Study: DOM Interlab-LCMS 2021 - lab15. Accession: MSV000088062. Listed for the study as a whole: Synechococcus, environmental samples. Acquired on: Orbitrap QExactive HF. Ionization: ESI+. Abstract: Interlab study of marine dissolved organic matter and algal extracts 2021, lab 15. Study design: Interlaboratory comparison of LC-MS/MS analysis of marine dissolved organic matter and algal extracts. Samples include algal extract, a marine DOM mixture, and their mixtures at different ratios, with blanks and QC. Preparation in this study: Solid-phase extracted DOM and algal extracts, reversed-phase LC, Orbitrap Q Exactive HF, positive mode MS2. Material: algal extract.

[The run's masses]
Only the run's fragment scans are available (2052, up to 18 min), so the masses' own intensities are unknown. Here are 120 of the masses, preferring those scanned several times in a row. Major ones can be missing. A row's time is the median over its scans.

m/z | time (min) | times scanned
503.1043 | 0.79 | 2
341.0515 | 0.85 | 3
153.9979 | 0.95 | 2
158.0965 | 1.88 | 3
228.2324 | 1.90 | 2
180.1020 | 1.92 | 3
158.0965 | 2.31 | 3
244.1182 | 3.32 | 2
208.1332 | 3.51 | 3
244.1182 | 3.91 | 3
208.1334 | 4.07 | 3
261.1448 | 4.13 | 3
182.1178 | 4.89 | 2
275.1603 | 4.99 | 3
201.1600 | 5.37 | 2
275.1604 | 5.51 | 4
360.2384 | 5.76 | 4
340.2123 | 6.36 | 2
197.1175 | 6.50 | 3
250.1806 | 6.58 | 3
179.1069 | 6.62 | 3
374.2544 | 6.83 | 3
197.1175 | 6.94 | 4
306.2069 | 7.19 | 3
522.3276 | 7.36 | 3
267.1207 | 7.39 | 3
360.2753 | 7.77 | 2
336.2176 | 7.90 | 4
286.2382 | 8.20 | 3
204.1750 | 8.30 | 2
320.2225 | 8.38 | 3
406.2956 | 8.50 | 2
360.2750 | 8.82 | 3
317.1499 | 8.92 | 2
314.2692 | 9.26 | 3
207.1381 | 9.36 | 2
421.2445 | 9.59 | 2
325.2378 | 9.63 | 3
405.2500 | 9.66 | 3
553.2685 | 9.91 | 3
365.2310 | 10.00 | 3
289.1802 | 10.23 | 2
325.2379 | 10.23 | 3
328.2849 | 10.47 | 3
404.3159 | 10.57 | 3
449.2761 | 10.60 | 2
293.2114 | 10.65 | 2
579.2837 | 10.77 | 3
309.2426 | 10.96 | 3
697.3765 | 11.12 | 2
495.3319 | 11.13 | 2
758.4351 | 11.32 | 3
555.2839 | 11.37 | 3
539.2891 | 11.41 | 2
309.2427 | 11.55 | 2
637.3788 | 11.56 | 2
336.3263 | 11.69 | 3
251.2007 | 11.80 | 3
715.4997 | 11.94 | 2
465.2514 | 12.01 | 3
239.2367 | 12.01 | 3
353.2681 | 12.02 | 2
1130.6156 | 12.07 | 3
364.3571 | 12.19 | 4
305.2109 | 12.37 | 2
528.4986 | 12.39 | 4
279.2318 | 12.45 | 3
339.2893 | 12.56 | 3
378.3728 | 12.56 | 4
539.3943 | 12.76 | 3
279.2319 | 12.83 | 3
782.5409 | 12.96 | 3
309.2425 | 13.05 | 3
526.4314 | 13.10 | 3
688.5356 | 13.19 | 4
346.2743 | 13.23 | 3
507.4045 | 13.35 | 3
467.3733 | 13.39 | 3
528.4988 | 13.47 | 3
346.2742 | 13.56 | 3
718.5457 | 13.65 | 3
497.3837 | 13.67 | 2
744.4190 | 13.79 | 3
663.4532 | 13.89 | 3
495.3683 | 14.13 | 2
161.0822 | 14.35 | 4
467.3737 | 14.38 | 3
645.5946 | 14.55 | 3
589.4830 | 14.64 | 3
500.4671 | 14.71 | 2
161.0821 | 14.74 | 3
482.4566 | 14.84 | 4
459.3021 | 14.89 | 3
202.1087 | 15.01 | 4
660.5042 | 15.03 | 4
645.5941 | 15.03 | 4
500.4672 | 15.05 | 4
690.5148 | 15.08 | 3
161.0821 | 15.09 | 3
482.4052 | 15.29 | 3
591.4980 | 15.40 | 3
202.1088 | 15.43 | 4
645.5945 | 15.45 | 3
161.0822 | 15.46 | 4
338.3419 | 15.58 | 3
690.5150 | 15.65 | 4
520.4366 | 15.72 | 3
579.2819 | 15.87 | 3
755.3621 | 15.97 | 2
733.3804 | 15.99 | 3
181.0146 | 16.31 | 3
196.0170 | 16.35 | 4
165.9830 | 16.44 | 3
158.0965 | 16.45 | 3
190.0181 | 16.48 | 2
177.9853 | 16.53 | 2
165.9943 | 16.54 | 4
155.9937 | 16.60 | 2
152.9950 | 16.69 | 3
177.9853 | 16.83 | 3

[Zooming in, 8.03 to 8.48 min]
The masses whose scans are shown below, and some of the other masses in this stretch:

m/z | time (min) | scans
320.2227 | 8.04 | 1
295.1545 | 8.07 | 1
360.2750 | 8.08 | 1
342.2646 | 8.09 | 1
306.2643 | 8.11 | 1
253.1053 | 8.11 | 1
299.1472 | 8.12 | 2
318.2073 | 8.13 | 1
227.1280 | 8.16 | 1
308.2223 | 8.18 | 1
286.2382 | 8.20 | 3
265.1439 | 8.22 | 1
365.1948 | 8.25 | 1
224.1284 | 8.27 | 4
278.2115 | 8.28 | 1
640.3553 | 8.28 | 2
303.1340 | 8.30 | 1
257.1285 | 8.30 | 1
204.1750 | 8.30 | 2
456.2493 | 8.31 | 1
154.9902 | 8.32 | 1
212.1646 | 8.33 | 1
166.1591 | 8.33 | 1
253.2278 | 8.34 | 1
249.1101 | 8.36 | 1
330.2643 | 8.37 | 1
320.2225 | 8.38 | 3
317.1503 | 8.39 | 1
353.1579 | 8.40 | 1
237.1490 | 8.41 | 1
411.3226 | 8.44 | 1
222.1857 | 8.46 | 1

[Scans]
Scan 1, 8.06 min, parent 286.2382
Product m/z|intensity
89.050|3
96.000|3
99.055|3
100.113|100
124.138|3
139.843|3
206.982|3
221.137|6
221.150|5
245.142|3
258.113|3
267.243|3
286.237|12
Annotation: C16H32NO3+; most likely C16H31NO3 as [M+H]+. No structure assigned.
Peak assignments: 100.113: C6H14N+ | 286.237: precursor

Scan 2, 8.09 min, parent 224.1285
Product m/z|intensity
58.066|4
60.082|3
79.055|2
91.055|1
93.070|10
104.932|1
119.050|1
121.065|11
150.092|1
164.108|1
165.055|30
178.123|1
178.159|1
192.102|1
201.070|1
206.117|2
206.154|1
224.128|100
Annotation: Composition C12H18NO3+; not identified further.
Peak assignments: 58.066: C3H8N+ | 60.082: C3H10N+ | 79.055: C6H7+ | 93.070: C7H9+ | 121.065: C8H9O+ | 165.055: C9H9O3+ | 178.123: C11H16NO+ | 206.117: C12H16NO2+ | 224.128: precursor

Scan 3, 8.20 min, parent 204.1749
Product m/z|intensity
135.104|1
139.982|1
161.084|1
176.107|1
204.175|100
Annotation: Ion formula probably C14H22N+.

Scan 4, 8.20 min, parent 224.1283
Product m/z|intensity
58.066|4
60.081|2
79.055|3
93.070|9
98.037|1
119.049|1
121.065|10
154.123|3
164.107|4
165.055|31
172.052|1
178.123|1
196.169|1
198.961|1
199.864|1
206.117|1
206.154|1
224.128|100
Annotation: Composition C12H18NO3+; not identified further.
Peak assignments: 58.066: C3H8N+ | 60.081: C3H10N+ | 79.055: C6H7+ | 93.070: C7H9+ | 121.065: C8H9O+ | 154.123: C9H16NO+ | 164.107: C10H14NO+ | 165.055: C9H9O3+ | 178.123: C11H16NO+ | 206.117: C12H16NO2+ | 224.128: precursor

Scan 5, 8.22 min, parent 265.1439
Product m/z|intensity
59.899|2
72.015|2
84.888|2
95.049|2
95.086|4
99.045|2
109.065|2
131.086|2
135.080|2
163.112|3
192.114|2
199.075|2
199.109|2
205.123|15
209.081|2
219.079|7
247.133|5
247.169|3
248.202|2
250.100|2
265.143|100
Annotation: Composition C15H21O4+; not identified further.
Peak assignments: 95.049: C6H7O+ | 95.086: C7H11+ | 99.045: C5H7O2+ | 109.065: C7H9O+ | 131.086: C10H11+ | 135.080: C9H11O+ | 163.112: C11H15O+ | 192.114: C12H16O2+• | 199.075: C13H11O2+ | 205.123: C13H17O2+ | 209.081: C11H13O4+ | 247.133: C15H19O3+ | 265.143: precursor

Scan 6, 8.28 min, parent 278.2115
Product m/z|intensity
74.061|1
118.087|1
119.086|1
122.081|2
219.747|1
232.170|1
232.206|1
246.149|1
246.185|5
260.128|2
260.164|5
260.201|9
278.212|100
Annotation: Composition C17H28NO2+; not identified further.
Peak assignments: 74.061: C3H8NO+ | 118.087: C5H12NO2+ | 119.086: C9H11+ | 232.170: C15H22NO+ | 232.206: C16H26N+ | 246.185: C16H24NO+ | 260.201: C17H26NO+ | 278.212: precursor

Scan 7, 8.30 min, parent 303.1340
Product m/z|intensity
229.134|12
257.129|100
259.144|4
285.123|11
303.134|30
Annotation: C16H19N2O4+; most likely C16H18N2O4 as [M+H]+. No structure assigned.
Structure candidates for C16H18N2O4 [M+H]+, most likely first: 0.10 C=CC1=C(C)C(=CC2=C(C)C(CCC(=O)O)C(=O)N2)NC1=O | 0.07 CCC1=C(C)C(=O)NC1=CC1=NC(=O)C(CCC(=O)O)=C1C (in silico) | 0.83 not listed
Peak assignments: 229.134: C14H17N2O+ | 257.129: C15H17N2O2+ | 259.144: C15H19N2O2+ | 285.123: C16H17N2O3+ | 303.134: precursor

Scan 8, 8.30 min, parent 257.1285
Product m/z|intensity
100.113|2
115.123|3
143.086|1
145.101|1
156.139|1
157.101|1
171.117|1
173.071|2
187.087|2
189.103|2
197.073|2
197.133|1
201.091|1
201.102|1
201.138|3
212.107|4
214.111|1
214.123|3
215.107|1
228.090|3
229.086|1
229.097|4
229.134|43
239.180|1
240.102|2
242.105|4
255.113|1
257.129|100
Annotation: Composition C15H17N2O2+; not identified further.
Peak assignments: 173.071: C10H9N2O+ | 212.107: C14H14NO+ | 214.123: C14H16NO+ | 229.097: C13H13N2O2+ | 229.134: C14H17N2O+ | 257.129: precursor

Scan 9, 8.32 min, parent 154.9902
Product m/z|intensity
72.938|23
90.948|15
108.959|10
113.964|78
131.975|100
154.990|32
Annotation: Reads as inorganic or metal-containing ion.

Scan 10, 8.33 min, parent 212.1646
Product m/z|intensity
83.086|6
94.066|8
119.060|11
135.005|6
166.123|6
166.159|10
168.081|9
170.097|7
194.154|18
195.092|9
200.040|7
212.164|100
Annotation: Composition C12H22NO2+; not identified further.

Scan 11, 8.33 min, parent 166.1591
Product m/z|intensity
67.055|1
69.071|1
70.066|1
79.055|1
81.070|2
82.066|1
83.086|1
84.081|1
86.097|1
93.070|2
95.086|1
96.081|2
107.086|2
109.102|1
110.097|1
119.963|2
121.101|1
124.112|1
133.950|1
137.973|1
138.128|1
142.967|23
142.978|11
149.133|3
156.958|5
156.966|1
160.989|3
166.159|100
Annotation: Ion formula probably C11H20N+.

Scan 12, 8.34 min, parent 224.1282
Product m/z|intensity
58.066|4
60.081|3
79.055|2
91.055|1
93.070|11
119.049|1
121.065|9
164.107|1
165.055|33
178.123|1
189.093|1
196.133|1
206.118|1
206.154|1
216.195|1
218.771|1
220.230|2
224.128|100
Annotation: Composition C12H18NO3+; not identified further.
Peak assignments: 58.066: C3H8N+ | 60.081: C3H10N+ | 79.055: C6H7+ | 93.070: C7H9+ | 121.065: C8H9O+ | 165.055: C9H9O3+ | 224.128: precursor

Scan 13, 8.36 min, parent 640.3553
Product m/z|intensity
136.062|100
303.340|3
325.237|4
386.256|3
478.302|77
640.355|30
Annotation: Ion formula probably C30H50N5O10+.
Peak assignments: 136.062: C5H6N5+ | 640.355: precursor

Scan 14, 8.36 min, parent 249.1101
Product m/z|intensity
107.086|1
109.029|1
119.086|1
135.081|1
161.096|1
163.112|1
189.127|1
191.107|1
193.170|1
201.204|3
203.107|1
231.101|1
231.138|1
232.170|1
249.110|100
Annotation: Mass differences fit H2O to 231.101. By mass alone: 135.081 C9H11O+, 119.086 C9H11+, 109.029 C6H5O2+, 107.086 C8H11+.

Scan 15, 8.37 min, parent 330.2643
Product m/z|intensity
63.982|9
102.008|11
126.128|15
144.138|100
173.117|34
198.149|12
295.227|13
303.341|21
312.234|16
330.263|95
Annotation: Ion formula probably C18H36NO4+.
Peak assignments: 126.128: C8H16N+ | 144.138: C8H18NO+ | 173.117: C9H17O3+ | 198.149: C11H20NO2+ | 295.227: C18H31O3+ | 330.263: precursor

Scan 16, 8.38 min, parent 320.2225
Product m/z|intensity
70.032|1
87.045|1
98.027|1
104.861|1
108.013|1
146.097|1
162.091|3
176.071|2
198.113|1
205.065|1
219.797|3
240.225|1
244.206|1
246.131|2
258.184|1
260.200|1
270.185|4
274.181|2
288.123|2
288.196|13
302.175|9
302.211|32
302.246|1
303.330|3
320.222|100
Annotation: C19H30NO3+; most likely C19H29NO3 as [M+H]+. No structure assigned.
Peak assignments: 162.091: C10H12NO+ | 176.071: C10H10NO2+ | 270.185: C18H24NO+ | 274.181: C17H24NO2+ | 288.196: C18H26NO2+ | 302.211: C19H28NO2+ | 320.222: precursor

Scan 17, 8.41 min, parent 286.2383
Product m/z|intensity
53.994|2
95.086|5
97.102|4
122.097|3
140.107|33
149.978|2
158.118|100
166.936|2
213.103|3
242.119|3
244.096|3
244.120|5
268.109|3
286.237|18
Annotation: C16H32NO3+; most likely C16H31NO3 as [M+H]+. No structure assigned.
Peak assignments: 95.086: C7H11+ | 140.107: C8H14NO+ | 158.118: C8H16NO2+ | 286.237: precursor

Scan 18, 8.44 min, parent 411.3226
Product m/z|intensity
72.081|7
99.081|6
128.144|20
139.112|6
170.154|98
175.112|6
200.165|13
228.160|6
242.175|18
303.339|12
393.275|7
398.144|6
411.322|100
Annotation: Tentative formulas, best first: C23H43N2O4+ 0.59. If right, neutral C23H42N2O4, [M+H]+. If C23H43N2O4+: fragment formulas: 242.175 C13H24NO3+, 228.160 C12H22NO3+, 200.165 C11H22NO2+, 175.112 C12H15O+, 170.154 C10H20NO+, 139.112 C9H15O+, 128.144 C8H18N+, 99.081 C6H11O+, 72.081 C4H10N+.

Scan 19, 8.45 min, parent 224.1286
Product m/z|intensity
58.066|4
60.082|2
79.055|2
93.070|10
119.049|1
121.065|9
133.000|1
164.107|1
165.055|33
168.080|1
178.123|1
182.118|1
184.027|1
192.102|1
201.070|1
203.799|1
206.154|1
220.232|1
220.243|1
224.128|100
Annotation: Composition C12H18NO3+; not identified further.
Peak assignments: 58.066: C3H8N+ | 60.082: C3H10N+ | 79.055: C6H7+ | 93.070: C7H9+ | 121.065: C8H9O+ | 164.107: C10H14NO+ | 165.055: C9H9O3+ | 224.128: precursor

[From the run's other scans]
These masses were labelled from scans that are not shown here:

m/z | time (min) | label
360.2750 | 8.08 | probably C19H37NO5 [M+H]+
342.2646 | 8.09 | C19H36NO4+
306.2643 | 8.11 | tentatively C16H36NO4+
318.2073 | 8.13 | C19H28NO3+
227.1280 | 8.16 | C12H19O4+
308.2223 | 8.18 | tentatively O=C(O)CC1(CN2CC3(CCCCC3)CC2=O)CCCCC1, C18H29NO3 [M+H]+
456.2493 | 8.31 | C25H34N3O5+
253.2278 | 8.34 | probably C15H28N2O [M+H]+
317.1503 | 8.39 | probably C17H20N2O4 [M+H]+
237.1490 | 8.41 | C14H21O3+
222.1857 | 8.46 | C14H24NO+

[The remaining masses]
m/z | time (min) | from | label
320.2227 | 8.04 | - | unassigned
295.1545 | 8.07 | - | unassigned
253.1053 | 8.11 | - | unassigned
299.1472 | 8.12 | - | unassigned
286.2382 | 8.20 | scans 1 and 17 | probably C16H31NO3 [M+H]+
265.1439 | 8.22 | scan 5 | C15H21O4+
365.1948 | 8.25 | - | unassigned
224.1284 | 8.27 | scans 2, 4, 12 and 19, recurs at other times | C12H18NO3+ (perhaps background, or a peak's tail)
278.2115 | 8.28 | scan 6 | C17H28NO2+
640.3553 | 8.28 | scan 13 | tentatively C30H50N5O10+
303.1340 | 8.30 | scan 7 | probably C16H18N2O4 [M+H]+
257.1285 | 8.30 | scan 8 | C15H17N2O2+
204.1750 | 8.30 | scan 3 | tentatively C14H22N+
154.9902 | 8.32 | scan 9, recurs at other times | probably an inorganic or metal-containing ion (perhaps background, or a peak's tail)
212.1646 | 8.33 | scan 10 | probably C12H22NO2+
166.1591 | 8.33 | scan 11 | tentatively C11H20N+
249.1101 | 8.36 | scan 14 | unassigned
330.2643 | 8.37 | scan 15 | tentatively C18H36NO4+
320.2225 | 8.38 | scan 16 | probably C19H29NO3 [M+H]+
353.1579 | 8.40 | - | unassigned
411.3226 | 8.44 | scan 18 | unassigned